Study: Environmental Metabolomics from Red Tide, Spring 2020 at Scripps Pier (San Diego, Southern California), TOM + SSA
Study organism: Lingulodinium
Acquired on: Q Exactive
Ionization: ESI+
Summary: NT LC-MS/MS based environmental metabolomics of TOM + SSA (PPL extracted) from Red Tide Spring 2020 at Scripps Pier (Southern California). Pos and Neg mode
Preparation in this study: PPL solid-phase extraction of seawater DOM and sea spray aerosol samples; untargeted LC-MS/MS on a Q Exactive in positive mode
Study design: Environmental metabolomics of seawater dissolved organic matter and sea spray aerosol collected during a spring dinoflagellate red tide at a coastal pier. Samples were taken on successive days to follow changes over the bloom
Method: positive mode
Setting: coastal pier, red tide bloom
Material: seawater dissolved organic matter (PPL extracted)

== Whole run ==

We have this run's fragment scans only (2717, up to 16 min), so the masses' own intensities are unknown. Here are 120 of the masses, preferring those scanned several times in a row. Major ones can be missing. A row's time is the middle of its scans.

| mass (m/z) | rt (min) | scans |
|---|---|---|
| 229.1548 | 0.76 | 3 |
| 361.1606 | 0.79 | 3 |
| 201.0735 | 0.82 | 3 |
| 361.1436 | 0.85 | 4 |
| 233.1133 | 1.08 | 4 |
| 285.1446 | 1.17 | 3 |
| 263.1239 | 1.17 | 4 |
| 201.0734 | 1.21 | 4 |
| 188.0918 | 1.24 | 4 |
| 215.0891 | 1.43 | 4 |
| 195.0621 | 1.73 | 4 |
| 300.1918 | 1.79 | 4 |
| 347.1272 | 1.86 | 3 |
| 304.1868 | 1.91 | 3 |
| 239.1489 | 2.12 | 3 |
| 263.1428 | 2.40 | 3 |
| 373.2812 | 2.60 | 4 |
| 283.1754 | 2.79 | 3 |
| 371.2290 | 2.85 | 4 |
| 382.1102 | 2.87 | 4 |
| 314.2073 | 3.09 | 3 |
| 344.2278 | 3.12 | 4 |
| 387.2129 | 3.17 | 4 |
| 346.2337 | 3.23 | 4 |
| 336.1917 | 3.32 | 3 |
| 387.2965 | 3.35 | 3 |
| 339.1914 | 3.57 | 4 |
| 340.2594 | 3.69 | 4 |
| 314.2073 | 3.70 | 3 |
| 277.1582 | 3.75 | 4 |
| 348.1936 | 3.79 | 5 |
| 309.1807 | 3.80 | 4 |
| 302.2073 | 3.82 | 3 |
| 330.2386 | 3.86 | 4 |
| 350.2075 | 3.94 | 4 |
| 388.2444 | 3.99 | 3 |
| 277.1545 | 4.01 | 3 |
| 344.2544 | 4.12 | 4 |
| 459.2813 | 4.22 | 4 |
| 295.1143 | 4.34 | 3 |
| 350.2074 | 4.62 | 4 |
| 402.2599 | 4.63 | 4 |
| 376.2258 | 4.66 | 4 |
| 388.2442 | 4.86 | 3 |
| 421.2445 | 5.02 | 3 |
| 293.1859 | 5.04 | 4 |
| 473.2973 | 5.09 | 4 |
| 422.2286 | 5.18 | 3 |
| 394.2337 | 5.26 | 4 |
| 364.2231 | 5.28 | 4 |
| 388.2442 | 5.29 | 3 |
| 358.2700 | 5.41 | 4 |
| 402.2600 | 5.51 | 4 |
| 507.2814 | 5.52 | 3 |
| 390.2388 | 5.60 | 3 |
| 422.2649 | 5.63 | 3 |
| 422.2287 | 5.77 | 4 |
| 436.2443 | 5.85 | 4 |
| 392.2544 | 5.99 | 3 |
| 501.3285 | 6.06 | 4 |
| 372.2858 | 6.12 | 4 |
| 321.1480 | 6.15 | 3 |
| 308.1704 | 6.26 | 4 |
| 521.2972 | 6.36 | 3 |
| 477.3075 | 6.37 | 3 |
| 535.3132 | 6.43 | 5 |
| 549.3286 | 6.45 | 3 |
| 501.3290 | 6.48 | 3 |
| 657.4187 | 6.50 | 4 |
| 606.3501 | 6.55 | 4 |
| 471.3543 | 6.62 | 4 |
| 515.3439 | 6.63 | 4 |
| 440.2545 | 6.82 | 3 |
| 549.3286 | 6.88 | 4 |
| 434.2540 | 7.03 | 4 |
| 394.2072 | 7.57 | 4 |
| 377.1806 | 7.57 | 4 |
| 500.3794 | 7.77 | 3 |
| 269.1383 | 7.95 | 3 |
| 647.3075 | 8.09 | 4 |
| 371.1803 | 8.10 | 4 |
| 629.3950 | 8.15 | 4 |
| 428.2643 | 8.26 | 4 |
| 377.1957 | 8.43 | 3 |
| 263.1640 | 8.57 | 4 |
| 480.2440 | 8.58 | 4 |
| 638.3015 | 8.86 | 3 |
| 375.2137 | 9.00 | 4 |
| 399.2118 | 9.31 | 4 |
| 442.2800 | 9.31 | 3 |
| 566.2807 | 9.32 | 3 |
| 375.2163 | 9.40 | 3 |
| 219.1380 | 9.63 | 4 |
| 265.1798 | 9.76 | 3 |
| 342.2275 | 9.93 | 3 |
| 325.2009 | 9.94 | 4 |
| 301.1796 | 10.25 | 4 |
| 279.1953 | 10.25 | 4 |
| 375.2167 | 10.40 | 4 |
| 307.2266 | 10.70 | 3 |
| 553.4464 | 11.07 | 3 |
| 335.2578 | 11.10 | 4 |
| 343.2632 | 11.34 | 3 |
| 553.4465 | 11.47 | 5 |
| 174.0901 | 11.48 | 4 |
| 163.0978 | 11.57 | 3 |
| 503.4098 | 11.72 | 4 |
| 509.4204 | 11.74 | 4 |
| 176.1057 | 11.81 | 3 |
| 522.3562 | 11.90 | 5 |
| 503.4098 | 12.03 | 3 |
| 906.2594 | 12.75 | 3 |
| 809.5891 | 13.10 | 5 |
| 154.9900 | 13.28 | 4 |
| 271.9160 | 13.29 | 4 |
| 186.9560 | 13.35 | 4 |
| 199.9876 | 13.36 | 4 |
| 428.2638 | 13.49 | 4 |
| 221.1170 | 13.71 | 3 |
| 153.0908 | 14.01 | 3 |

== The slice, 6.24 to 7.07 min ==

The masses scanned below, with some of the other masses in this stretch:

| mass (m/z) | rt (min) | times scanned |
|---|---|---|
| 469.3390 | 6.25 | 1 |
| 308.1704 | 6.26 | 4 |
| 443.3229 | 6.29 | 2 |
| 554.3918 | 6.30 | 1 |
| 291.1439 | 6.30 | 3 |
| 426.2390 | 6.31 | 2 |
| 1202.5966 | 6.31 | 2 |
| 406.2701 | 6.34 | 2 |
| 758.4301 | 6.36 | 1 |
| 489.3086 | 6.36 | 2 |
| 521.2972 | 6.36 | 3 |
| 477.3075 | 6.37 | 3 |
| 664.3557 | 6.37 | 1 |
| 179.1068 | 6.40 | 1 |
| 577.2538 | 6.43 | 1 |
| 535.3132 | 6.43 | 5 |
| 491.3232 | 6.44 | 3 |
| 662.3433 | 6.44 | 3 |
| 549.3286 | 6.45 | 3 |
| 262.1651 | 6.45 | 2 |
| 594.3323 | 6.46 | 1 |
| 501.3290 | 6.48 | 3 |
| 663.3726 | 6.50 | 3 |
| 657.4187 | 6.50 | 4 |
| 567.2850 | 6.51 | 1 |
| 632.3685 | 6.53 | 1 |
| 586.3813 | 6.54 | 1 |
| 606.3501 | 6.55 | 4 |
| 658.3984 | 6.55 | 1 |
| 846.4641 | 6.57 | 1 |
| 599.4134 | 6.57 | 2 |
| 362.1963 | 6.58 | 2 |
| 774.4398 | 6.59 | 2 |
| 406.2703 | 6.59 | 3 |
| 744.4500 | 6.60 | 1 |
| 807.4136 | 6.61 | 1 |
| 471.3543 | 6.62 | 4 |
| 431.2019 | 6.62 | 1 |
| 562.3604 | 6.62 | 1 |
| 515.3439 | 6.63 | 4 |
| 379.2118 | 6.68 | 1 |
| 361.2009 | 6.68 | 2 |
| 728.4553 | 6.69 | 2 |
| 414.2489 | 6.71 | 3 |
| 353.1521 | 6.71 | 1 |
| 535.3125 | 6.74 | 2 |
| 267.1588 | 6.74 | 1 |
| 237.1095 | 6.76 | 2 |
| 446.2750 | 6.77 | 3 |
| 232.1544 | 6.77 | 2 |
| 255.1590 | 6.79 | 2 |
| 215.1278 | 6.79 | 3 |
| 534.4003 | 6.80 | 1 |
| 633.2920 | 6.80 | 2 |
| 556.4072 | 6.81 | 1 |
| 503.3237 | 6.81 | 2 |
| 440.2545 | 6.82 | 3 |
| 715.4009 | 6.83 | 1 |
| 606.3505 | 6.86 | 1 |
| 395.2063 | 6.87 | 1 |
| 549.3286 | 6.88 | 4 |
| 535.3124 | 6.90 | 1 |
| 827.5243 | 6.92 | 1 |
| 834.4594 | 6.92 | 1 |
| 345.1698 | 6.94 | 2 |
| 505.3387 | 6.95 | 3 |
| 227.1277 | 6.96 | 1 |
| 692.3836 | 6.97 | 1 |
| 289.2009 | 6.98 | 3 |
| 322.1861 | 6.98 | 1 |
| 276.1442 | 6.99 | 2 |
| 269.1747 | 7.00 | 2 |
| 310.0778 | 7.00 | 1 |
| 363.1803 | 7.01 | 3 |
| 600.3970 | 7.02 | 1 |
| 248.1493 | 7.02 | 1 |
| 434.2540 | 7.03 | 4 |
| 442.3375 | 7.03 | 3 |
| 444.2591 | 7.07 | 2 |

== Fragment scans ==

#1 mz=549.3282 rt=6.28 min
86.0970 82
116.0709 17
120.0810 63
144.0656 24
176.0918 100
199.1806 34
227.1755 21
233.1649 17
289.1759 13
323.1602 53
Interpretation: Likely formula C28H44N4O7 ([M+H]+, ion C28H45N4O7+). Estimated probability 0.99. Class: Polypeptides.
Peak formulas, by exact mass:
- 86.0970 C5H12N+
- 116.0709 C5H10NO2+
- 144.0656 C6H10NO3+
- 176.0918 C7H14NO4+
- 199.1806 C11H23N2O+
- 227.1755 C12H23N2O2+
- 233.1649 C14H21N2O+
- 289.1759 C13H25N2O5+
- 323.1602 C16H23N2O5+

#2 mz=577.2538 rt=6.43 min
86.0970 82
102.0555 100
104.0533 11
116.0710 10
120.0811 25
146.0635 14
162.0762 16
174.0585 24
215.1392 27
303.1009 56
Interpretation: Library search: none. No confident formula. Low-mass fragments fit 162.0762 C6H12NO4+, 116.0710 C5H10NO2+, 102.0555 C4H8NO2+, 86.0970 C5H12N+. Often a marker: 86.0970 (leucine or isoleucine immonium); isomers are possible.

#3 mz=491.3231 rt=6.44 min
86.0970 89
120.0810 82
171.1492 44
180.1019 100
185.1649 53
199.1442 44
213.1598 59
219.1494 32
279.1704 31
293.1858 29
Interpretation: Likely formula C26H42N4O5 ([M+H]+, ion C26H43N4O5+). Estimated probability 0.99. Class: Polypeptides.
Peak formulas, by exact mass:
- 86.0970 C5H12N+
- 171.1492 C9H19N2O+
- 180.1019 C10H14NO2+
- 185.1649 C10H21N2O+
- 199.1442 C10H19N2O2+
- 213.1598 C11H21N2O2+
- 219.1494 C13H19N2O+
- 279.1704 C15H23N2O3+
- 293.1858 C16H25N2O3+ (C10H18N2O2 lost)

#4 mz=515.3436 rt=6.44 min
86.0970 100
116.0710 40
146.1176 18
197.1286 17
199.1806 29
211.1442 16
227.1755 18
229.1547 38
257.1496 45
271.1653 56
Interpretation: Likely formula C25H46N4O7 ([M+H]+, ion C25H47N4O7+). Estimated probability 0.96.
Peak formulas, by exact mass:
- 86.0970 C5H12N+
- 116.0710 C5H10NO2+
- 146.1176 C7H16NO2+
- 197.1286 C10H17N2O2+
- 199.1806 C11H23N2O+
- 211.1442 C11H19N2O2+
- 227.1755 C12H23N2O2+
- 229.1547 C11H21N2O3+
- 257.1496 C12H21N2O4+
- 271.1653 C13H23N2O4+

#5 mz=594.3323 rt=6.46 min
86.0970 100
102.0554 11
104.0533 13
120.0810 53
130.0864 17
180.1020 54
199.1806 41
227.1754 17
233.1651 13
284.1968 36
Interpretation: Likely formula C29H47N5O6S ([M+H]+, ion C29H48N5O6S+). Estimated probability 1.00. Class: Polypeptides.
Peak formulas, by exact mass:
- 86.0970 C5H12N+
- 102.0554 C4H8NO2+
- 104.0533 C4H10NS+
- 130.0864 C6H12NO2+
- 180.1020 C10H14NO2+
- 199.1806 C11H23N2O+
- 227.1754 C12H23N2O2+
- 233.1651 C14H21N2O+
- 284.1968 C14H26N3O3+

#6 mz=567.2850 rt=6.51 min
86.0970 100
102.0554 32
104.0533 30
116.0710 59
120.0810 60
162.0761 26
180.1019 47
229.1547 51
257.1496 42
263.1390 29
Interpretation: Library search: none. Ranked ion formulas (unconfirmed): C27H43N4O7S+ 0.16. Low-mass fragments fit 162.0761 C6H12NO4+, 116.0710 C5H10NO2+, 102.0554 C4H8NO2+, 86.0970 C5H12N+. Often a marker: 86.0970 (leucine or isoleucine immonium); isomers are possible.

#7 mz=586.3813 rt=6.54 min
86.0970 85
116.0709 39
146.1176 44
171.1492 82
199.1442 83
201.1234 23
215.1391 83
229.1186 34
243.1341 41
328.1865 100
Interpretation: Likely formula C28H51N5O8 ([M+H]+, ion C28H52N5O8+). Estimated probability 0.97. Class: Carboxylic acids and derivatives.
Peak formulas, by exact mass:
- 86.0970 C5H12N+
- 116.0709 C5H10NO2+
- 146.1176 C7H16NO2+
- 171.1492 C9H19N2O+
- 199.1442 C10H19N2O2+
- 201.1234 C9H17N2O3+
- 215.1391 C10H19N2O3+
- 229.1186 C10H17N2O4+
- 243.1341 C11H19N2O4+
- 328.1865 C15H26N3O5+

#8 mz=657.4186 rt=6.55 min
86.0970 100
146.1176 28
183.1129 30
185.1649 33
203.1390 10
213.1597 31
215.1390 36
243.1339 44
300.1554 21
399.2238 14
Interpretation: Likely formula C31H56N6O9 ([M+H]+, ion C31H57N6O9+). Estimated probability 0.94.
Peak formulas, by exact mass:
- 86.0970 C5H12N+
- 146.1176 C7H16NO2+
- 183.1129 C9H15N2O2+
- 185.1649 C10H21N2O+
- 203.1390 C9H19N2O3+
- 213.1597 C11H21N2O2+
- 215.1390 C10H19N2O3+
- 243.1339 C11H19N2O4+
- 300.1554 C13H22N3O5+
- 399.2238 C18H31N4O6+

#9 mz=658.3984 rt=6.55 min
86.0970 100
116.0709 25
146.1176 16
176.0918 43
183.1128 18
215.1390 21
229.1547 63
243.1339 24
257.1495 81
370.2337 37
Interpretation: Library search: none. No confident formula. Low-mass fragments fit 146.1176 C7H16NO2+, 116.0709 C5H10NO2+, 86.0970 C5H12N+. Often a marker: 86.0970 (leucine or isoleucine immonium); isomers are possible.

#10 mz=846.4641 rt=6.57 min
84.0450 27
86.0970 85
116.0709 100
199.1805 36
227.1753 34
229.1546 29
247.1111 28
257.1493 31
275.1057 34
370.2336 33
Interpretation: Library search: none. No confident formula. Low-mass fragments fit 116.0709 C5H10NO2+, 86.0970 C5H12N+, 84.0450 C4H6NO+. Often a marker: 86.0970 (leucine or isoleucine immonium), 84.0450 (glutamate or glutamine fragment); isomers are possible.

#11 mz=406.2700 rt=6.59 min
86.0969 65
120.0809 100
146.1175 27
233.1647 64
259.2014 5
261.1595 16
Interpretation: Likely formula C22H35N3O4 ([M+H]+, ion C22H36N3O4+). Estimated probability 0.99.
Peak formulas, by exact mass:
- 86.0969 C5H12N+
- 146.1175 C7H16NO2+
- 233.1647 C14H21N2O+ (C8H15NO3 lost)
- 259.2014 C13H27N2O3+ (C9H9NO lost)
- 261.1595 C15H21N2O2+ (C7H15NO2 lost)

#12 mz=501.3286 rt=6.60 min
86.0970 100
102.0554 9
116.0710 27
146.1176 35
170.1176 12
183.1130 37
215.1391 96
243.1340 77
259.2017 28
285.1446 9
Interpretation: Likely formula C24H44N4O7 ([M+H]+, ion C24H45N4O7+). Estimated probability 0.93.
Peak formulas, by exact mass:
- 86.0970 C5H12N+
- 102.0554 C4H8NO2+
- 116.0710 C5H10NO2+
- 146.1176 C7H16NO2+
- 170.1176 C9H16NO2+
- 183.1130 C9H15N2O2+
- 215.1391 C10H19N2O3+
- 243.1340 C11H19N2O4+
- 259.2017 C13H27N2O3+
- 285.1446 C13H21N2O5+

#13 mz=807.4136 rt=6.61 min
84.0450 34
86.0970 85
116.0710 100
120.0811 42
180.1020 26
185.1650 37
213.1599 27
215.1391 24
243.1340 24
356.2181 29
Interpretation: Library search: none. No confident formula. Low-mass fragments fit 116.0710 C5H10NO2+, 86.0970 C5H12N+. Often a marker: 86.0970 (leucine or isoleucine immonium); isomers are possible.

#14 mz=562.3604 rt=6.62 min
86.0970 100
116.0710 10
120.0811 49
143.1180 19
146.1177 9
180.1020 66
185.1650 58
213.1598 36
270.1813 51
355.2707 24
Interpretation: Best ion formula, uncertain: C29H48N5O6+. Estimated probability 0.77.
Peak formulas, by exact mass:
- 86.0970 C5H12N+
- 116.0710 C5H10NO2+
- 143.1180 C7H15N2O+
- 146.1177 C7H16NO2+
- 180.1020 C10H14NO2+
- 185.1650 C10H21N2O+
- 213.1598 C11H21N2O2+
- 270.1813 C13H24N3O3+
- 355.2707 C18H35N4O3+

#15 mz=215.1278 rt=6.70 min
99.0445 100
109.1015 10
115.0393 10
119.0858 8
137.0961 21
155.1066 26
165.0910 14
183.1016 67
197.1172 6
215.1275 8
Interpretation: Composition C11H19O4+; not identified further. Estimated probability 1.00.
Peak formulas, by exact mass:
- 99.0445 C5H7O2+ (C6H12O2 lost)
- 109.1015 C8H13+ (C3H6O4 lost)
- 115.0393 C5H7O3+ (C6H12O lost)
- 119.0858 C9H11+
- 137.0961 C9H13O+ (C2H6O3 lost)
- 155.1066 C9H15O2+ (C2H4O2 lost)
- 165.0910 C10H13O2+
- 183.1016 C10H15O3+ (CH4O lost)
- 197.1172 C11H17O3+ (H2O lost)
- 215.1275 precursor

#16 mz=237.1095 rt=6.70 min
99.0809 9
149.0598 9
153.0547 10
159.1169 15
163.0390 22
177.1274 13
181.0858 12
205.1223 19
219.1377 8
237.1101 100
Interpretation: Best ion formula, uncertain: C11H18NaO4+. This spectrum alone may not be enough to confirm it. Estimated probability 0.68.
Peak formulas, by exact mass:
- 99.0809 C6H11O+ (C5H7NaO3 lost)
- 149.0598 C9H9O2+
- 153.0547 C8H9O3+
- 181.0858 C10H13O3+
- 237.1101 precursor

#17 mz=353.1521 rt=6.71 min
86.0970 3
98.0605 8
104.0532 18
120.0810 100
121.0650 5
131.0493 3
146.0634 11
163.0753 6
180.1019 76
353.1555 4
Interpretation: Likely formula C17H24N2O4S ([M+H]+, ion C17H25N2O4S+). Estimated probability 0.95. Class: Carboxylic acids and derivatives.
Peak formulas, by exact mass:
- 98.0605 C5H8NO+
- 104.0532 C4H10NS+
- 121.0650 C8H9O+
- 146.0634 C6H12NOS+
- 163.0753 C10H11O2+ (C7H14N2O2S lost)
- 180.1019 C10H14NO2+ (C7H11NO2S lost)
- 353.1555 precursor
Possible structures for C17H24N2O4S [M+H]+ (probability):
- COC(=O)C(Cc1ccccc1)NC(=O)C(CCSC)NC(C)=O (in silico) 23%
- not listed 77%

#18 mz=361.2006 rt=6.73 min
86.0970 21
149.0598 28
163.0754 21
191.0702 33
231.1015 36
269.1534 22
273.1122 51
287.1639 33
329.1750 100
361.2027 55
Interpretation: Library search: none. No confident formula. Mass differences fit CH4O to 329.1750. Low-mass fragments fit 86.0970 C5H12N+. Often a marker: 86.0970 (leucine or isoleucine immonium); isomers are possible.

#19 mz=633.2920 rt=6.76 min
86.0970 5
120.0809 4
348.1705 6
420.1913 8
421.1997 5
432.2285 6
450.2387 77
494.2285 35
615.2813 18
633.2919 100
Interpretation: Likely formula C34H40N4O8 ([M+H]+, ion C34H41N4O8+). Estimated probability 0.98.
Peak formulas, by exact mass:
- 86.0970 C5H12N+
- 348.1705 C21H22N3O2+
- 420.1913 C24H26N3O4+
- 432.2285 C26H30N3O3+
- 450.2387 C26H32N3O4+ (C8H9NO4 lost)
- 494.2285 C27H32N3O6+ (C7H9NO2 lost)
- 615.2813 C34H39N4O7+ (H2O lost)
- 633.2919 precursor

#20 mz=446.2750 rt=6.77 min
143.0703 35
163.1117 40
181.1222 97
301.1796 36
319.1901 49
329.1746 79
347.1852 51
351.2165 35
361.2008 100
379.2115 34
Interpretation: Likely formula C22H36O8 ([M+NH4]+, ion C22H40NO8+). Estimated probability 0.93.
Peak formulas, by exact mass:
- 143.0703 C7H11O3+
- 163.1117 C11H15O+
- 181.1222 C11H17O2+
- 301.1796 C19H25O3+
- 319.1901 C19H27O4+
- 329.1746 C20H25O4+
- 347.1852 C20H27O5+
- 351.2165 C20H31O5+
- 361.2008 C21H29O5+
- 379.2115 C21H31O6+

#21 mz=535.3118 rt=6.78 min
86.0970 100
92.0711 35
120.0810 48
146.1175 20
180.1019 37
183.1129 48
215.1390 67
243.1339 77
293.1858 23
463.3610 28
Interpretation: Likely formula C27H42N4O7 ([M+H]+, ion C27H43N4O7+). Estimated probability 0.96. Class: Polypeptides.
Peak formulas, by exact mass:
- 86.0970 C5H12N+
- 92.0711 C3H10NO2+
- 146.1175 C7H16NO2+
- 180.1019 C10H14NO2+
- 183.1129 C9H15N2O2+
- 215.1390 C10H19N2O3+
- 243.1339 C11H19N2O4+
- 293.1858 C16H25N2O3+

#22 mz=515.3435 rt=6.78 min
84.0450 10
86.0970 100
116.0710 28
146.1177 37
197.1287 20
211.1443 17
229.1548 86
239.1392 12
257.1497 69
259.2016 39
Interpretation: Likely formula C25H46N4O7 ([M+H]+, ion C25H47N4O7+). Estimated probability 0.98. Class: Polypeptides.
Peak formulas, by exact mass:
- 84.0450 C4H6NO+
- 86.0970 C5H12N+
- 116.0710 C5H10NO2+
- 146.1177 C7H16NO2+
- 197.1287 C10H17N2O2+
- 211.1443 C11H19N2O2+
- 229.1548 C11H21N2O3+
- 239.1392 C12H19N2O3+
- 257.1497 C12H21N2O4+
- 259.2016 C13H27N2O3+

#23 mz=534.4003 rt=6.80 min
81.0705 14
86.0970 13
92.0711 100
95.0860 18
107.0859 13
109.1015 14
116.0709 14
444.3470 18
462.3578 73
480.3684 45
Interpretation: Likely formula C28H55NO8 ([M+H]+, ion C28H56NO8+). Estimated probability 0.95.
Peak formulas, by exact mass:
- 81.0705 C6H9+
- 86.0970 C5H12N+
- 92.0711 C3H10NO2+
- 95.0860 C7H11+
- 107.0859 C8H11+
- 109.1015 C8H13+
- 116.0709 C5H10NO2+
- 444.3470 C28H46NO3+
- 462.3578 C28H48NO4+
- 480.3684 C28H50NO5+ (3 H2O lost)

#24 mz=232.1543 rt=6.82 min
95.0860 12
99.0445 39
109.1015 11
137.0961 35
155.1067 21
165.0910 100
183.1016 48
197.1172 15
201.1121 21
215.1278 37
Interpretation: Composition C11H22NO4+; not identified further. Estimated probability 1.00.
Peak formulas, by exact mass:
- 95.0860 C7H11+ (C4H11NO4 lost)
- 99.0445 C5H7O2+ (C6H15NO2 lost)
- 109.1015 C8H13+ (C3H9NO4 lost)
- 137.0961 C9H13O+
- 155.1067 C9H15O2+ (C2H7NO2 lost)
- 165.0910 C10H13O2+
- 183.1016 C10H15O3+
- 197.1172 C11H17O3+ (H2O + NH3 lost)
- 201.1121 C10H17O4+ (CH5N lost)
- 215.1278 C11H19O4+ (NH3 lost)

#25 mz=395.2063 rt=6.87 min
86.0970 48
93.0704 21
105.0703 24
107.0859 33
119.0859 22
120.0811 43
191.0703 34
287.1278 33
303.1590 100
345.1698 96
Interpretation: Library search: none. No confident formula. Low-mass fragments fit 119.0859 C9H11+, 107.0859 C8H11+, 105.0703 C8H9+, 93.0704 C7H9+, 86.0970 C5H12N+. Often a marker: 86.0970 (leucine or isoleucine immonium); isomers are possible.

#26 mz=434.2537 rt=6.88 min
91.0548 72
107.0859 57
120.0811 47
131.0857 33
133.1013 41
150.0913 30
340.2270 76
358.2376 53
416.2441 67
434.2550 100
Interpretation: Likely formula C24H35NO6 ([M+H]+, ion C24H36NO6+). Estimated probability 0.89.
Peak formulas, by exact mass:
- 91.0548 C7H7+
- 107.0859 C8H11+
- 131.0857 C10H11+
- 133.1013 C10H13+
- 150.0913 C9H12NO+
- 340.2270 C22H30NO2+ (C2H6O4 lost)
- 358.2376 C22H32NO3+ (C2H4O3 lost)
- 416.2441 C24H34NO5+ (H2O lost)
- 434.2550 precursor

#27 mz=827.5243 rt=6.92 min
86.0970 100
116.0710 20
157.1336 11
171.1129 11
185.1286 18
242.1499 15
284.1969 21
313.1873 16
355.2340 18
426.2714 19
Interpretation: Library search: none. No confident formula. Low-mass fragments fit 171.1129 C8H15N2O2+, 157.1336 C8H17N2O+, 116.0710 C5H10NO2+, 86.0970 C5H12N+. Often a marker: 86.0970 (leucine or isoleucine immonium); isomers are possible.

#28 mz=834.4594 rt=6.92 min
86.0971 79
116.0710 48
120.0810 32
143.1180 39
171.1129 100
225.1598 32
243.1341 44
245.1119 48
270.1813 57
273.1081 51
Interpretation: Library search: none. No confident formula. Low-mass fragments fit 171.1129 C8H15N2O2+, 143.1180 C7H15N2O+, 116.0710 C5H10NO2+, 86.0971 C5H12N+. Often a marker: 86.0971 (leucine or isoleucine immonium); isomers are possible.

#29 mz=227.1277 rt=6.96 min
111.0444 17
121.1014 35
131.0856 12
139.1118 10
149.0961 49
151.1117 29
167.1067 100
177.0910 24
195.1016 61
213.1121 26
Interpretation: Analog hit: Methyl jasmonate | CCC=CCC1C(=O)CCC1CC(=O)OC | [M+H]+ | delta +1.9793 | +O -CH2. That gives C12H18O4 ([M+H]+). The scaffold is a hypothesis.
Peak formulas, by exact mass:
- 111.0444 C6H7O2+ (C6H12O2 lost)
- 121.1014 C9H13+ (C3H6O4 lost)
- 131.0856 C10H11+
- 149.0961 C10H13O+ (C2H6O3 lost)
- 151.1117 C10H15O+ (C2H4O3 lost)
- 167.1067 C10H15O2+ (C2H4O2 lost)
- 177.0910 C11H13O2+
- 195.1016 C11H15O3+ (CH4O lost)

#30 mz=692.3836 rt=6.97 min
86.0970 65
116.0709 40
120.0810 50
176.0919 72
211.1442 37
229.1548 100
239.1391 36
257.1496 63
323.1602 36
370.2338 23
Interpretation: Likely formula C34H53N5O10 ([M+H]+, ion C34H54N5O10+). Estimated probability 0.96.
Peak formulas, by exact mass:
- 86.0970 C5H12N+
- 116.0709 C5H10NO2+
- 176.0919 C7H14NO4+
- 211.1442 C11H19N2O2+
- 229.1548 C11H21N2O3+
- 239.1391 C12H19N2O3+
- 257.1496 C12H21N2O4+
- 323.1602 C16H23N2O5+
- 370.2338 C18H32N3O5+

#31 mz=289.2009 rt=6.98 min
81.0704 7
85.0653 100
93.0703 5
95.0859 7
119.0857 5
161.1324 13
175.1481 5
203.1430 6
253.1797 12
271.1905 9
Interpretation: Likely formula C15H28O5 ([M+H]+, ion C15H29O5+). Estimated probability 0.86.
Peak formulas, by exact mass:
- 81.0704 C6H9+
- 85.0653 C5H9O+
- 93.0703 C7H9+
- 95.0859 C7H11+ (C8H18O5 lost)
- 119.0857 C9H11+
- 161.1324 C12H17+
- 175.1481 C13H19+
- 203.1430 C14H19O+
- 253.1797 C15H25O3+ (2 H2O lost)
- 271.1905 C15H27O4+ (H2O lost)

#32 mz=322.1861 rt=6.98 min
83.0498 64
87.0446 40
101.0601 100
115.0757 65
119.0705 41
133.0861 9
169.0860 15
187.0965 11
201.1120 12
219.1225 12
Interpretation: Likely formula C14H24O7 ([M+NH4]+, ion C14H28NO7+). Estimated probability 0.96. Class: Carboxylic acids and derivatives.
Peak formulas, by exact mass:
- 83.0498 C5H7O+
- 87.0446 C4H7O2+
- 101.0601 C5H9O2+
- 115.0757 C6H11O2+
- 119.0705 C5H11O3+
- 133.0861 C6H13O3+ (C8H15NO4 lost)
- 169.0860 C9H13O3+
- 187.0965 C9H15O4+ (C5H13NO3 lost)
- 201.1120 C10H17O4+ (C4H11NO3 lost)
- 219.1225 C10H19O5+ (C4H9NO2 lost)
Possible structures for C14H24O7 [M+NH4]+ (probability):
- COC(=O)CC(C)OC(=O)CC(C)OC(=O)CC(C)OC 14%
- CCC(CC(=O)OC(C)CC(=O)OC)OC(=O)CC(C)O (in silico) 3%
- not listed 83%

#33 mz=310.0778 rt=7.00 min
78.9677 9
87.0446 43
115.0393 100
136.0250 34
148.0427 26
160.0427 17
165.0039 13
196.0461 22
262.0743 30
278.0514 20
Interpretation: Likely formula C11H19NO5S2 ([M+H]+, ion C11H20NO5S2+). Estimated probability 0.97. Class: Carboxylic acids and derivatives.
Peak formulas, by exact mass:
- 78.9677 CH3S2+
- 87.0446 C4H7O2+
- 115.0393 C5H7O3+ (C6H13NO2S2 lost)
- 148.0427 C5H10NO2S+ (C6H10O3S lost)
- 160.0427 C6H10NO2S+ (C5H10O3S lost)
- 165.0039 C5H9O2S2+ (C6H11NO3 lost)
- 196.0461 C6H14NO2S2+ (C5H6O3 lost)
- 262.0743 C10H16NO5S+ (CH4S lost)
- 278.0514 C10H16NO4S2+ (CH4O lost)

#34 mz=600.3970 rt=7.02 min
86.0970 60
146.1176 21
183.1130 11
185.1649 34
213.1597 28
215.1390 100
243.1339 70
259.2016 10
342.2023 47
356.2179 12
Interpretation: Likely formula C29H53N5O8 ([M+H]+, ion C29H54N5O8+). Estimated probability 0.99.
Peak formulas, by exact mass:
- 86.0970 C5H12N+
- 146.1176 C7H16NO2+
- 183.1130 C9H15N2O2+
- 185.1649 C10H21N2O+
- 213.1597 C11H21N2O2+
- 215.1390 C10H19N2O3+
- 243.1339 C11H19N2O4+
- 259.2016 C13H27N2O3+
- 342.2023 C16H28N3O5+
- 356.2179 C17H30N3O5+

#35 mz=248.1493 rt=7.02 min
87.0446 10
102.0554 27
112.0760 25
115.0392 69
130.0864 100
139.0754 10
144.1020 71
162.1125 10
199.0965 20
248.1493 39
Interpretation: Composition C11H22NO5+; not identified further. Estimated probability 1.00.
Peak formulas, by exact mass:
- 87.0446 C4H7O2+ (C7H15NO3 lost)
- 102.0554 C4H8NO2+ (C7H14O3 lost)
- 112.0760 C6H10NO+ (C5H12O4 lost)
- 115.0392 C5H7O3+ (C6H15NO2 lost)
- 130.0864 C6H12NO2+ (C5H10O3 lost)
- 139.0754 C8H11O2+
- 144.1020 C7H14NO2+ (C4H8O3 lost)
- 162.1125 C7H16NO3+ (C4H6O2 lost)
- 199.0965 C10H15O4+
- 248.1493 precursor

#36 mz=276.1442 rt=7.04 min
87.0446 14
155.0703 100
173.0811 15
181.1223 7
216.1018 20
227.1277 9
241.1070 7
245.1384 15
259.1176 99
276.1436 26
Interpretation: Composition C12H22NO6+; not identified further. Estimated probability 1.00.
Peak formulas, by exact mass:
- 87.0446 C4H7O2+ (C8H15NO4 lost)
- 155.0703 C8H11O3+ (C4H11NO3 lost)
- 173.0811 C8H13O4+ (C4H9NO2 lost)
- 181.1223 C11H17O2+ (CH5NO4 lost)
- 241.1070 C12H17O5+ (H2O + NH3 lost)
- 259.1176 C12H19O6+ (NH3 lost)
- 276.1436 precursor

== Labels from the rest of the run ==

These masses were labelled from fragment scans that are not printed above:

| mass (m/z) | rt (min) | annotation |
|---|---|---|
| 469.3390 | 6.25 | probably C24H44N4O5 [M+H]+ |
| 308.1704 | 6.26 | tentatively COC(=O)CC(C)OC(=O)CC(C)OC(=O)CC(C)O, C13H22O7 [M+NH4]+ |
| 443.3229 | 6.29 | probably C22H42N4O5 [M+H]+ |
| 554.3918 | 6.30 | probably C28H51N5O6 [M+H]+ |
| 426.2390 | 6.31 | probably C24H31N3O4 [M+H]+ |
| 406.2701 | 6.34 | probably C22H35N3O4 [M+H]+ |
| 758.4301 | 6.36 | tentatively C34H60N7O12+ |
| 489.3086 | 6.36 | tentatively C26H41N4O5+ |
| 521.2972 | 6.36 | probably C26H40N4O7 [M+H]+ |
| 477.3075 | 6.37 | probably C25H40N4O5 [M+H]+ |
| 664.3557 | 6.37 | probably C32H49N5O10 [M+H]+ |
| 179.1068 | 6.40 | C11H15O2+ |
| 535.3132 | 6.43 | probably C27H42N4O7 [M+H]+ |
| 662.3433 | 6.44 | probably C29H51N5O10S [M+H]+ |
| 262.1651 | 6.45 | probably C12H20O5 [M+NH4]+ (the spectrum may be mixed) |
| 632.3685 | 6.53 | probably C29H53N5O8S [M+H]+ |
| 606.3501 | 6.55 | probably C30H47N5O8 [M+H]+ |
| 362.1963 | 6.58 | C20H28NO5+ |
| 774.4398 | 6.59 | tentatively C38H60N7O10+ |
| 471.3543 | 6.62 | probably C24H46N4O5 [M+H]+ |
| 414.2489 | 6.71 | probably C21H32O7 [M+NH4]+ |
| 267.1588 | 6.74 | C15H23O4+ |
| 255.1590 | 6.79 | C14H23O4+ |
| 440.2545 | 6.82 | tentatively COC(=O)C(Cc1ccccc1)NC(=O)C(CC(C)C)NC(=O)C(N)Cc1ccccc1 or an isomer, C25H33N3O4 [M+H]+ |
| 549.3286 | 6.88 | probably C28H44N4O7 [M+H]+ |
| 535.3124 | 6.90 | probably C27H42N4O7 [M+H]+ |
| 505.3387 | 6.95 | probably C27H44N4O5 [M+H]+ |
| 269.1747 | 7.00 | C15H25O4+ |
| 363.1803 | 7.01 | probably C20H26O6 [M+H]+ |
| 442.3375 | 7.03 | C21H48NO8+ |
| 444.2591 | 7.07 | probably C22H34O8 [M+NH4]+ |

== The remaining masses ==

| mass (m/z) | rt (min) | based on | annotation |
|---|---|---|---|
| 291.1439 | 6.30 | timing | probably [M+H]+ of the molecule that gives 308.1704 (tentatively COC(=O)CC(C)OC(=O)CC(C)OC(=O)CC(C)O) |
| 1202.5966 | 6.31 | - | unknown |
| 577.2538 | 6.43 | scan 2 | unknown |
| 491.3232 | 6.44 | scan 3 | probably C26H42N4O5 [M+H]+ |
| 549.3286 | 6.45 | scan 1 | probably C28H44N4O7 [M+H]+ |
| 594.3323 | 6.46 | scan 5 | probably C29H47N5O6S [M+H]+ |
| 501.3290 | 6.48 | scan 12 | probably C24H44N4O7 [M+H]+ |
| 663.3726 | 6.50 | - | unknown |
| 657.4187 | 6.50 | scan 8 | probably C31H56N6O9 [M+H]+ |
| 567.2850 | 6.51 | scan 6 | unknown |
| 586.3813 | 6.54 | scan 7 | probably C28H51N5O8 [M+H]+ |
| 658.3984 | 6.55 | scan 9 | unknown |
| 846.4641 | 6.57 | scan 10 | unknown |
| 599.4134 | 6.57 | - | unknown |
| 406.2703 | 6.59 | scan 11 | probably C22H35N3O4 [M+H]+ |
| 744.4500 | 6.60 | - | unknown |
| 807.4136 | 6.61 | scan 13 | unknown |
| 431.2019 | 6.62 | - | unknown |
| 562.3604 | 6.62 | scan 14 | tentatively C29H48N5O6+ |
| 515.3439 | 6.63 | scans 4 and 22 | probably C25H46N4O7 [M+H]+ |
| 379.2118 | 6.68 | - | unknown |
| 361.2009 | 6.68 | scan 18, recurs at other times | unknown (perhaps background, or a peak's tail) |
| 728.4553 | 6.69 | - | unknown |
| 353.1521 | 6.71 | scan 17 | probably C17H24N2O4S [M+H]+ |
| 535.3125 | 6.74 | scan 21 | probably C27H42N4O7 [M+H]+ |
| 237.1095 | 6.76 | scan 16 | tentatively C11H18NaO4+ |
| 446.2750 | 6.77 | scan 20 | probably C22H36O8 [M+NH4]+ |
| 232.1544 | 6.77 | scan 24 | C11H22NO4+ |
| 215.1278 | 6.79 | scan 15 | C11H19O4+ |
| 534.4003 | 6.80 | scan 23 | probably C28H55NO8 [M+H]+ |
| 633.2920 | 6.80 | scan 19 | probably C34H40N4O8 [M+H]+ |
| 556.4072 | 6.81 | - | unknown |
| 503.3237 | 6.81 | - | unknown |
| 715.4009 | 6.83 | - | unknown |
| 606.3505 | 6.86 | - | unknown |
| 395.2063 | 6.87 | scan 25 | unknown |
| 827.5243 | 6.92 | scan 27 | unknown |
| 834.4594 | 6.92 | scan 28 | unknown |
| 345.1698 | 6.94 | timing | probably [M+H-H2O]+ of the molecule that gives 363.1803 (C20H26O6) |
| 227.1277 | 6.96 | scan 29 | probably C12H18O4 [M+H]+ |
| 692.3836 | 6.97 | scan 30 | probably C34H53N5O10 [M+H]+ |
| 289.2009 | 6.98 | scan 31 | probably C15H28O5 [M+H]+ |
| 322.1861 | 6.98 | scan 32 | probably C14H24O7 [M+NH4]+ |
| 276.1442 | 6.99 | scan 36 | C12H22NO6+ |
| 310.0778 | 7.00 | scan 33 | probably C11H19NO5S2 [M+H]+ |
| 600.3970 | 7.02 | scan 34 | probably C29H53N5O8 [M+H]+ |
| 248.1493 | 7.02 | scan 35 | C11H22NO5+ |
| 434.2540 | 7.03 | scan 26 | probably C24H35NO6 [M+H]+ |

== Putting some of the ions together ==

- At 6.26 min, 2 masses probably come from one molecule, tentatively COC(=O)CC(C)OC(=O)CC(C)OC(=O)CC(C)O (C13H22O7): 308.1704 [M+NH4]+ and 291.1439 [M+H]+.
- At 7.01 min, 2 masses probably come from one molecule, C20H26O6: 363.1803 [M+H]+ and 345.1698 [M+H-H2O]+.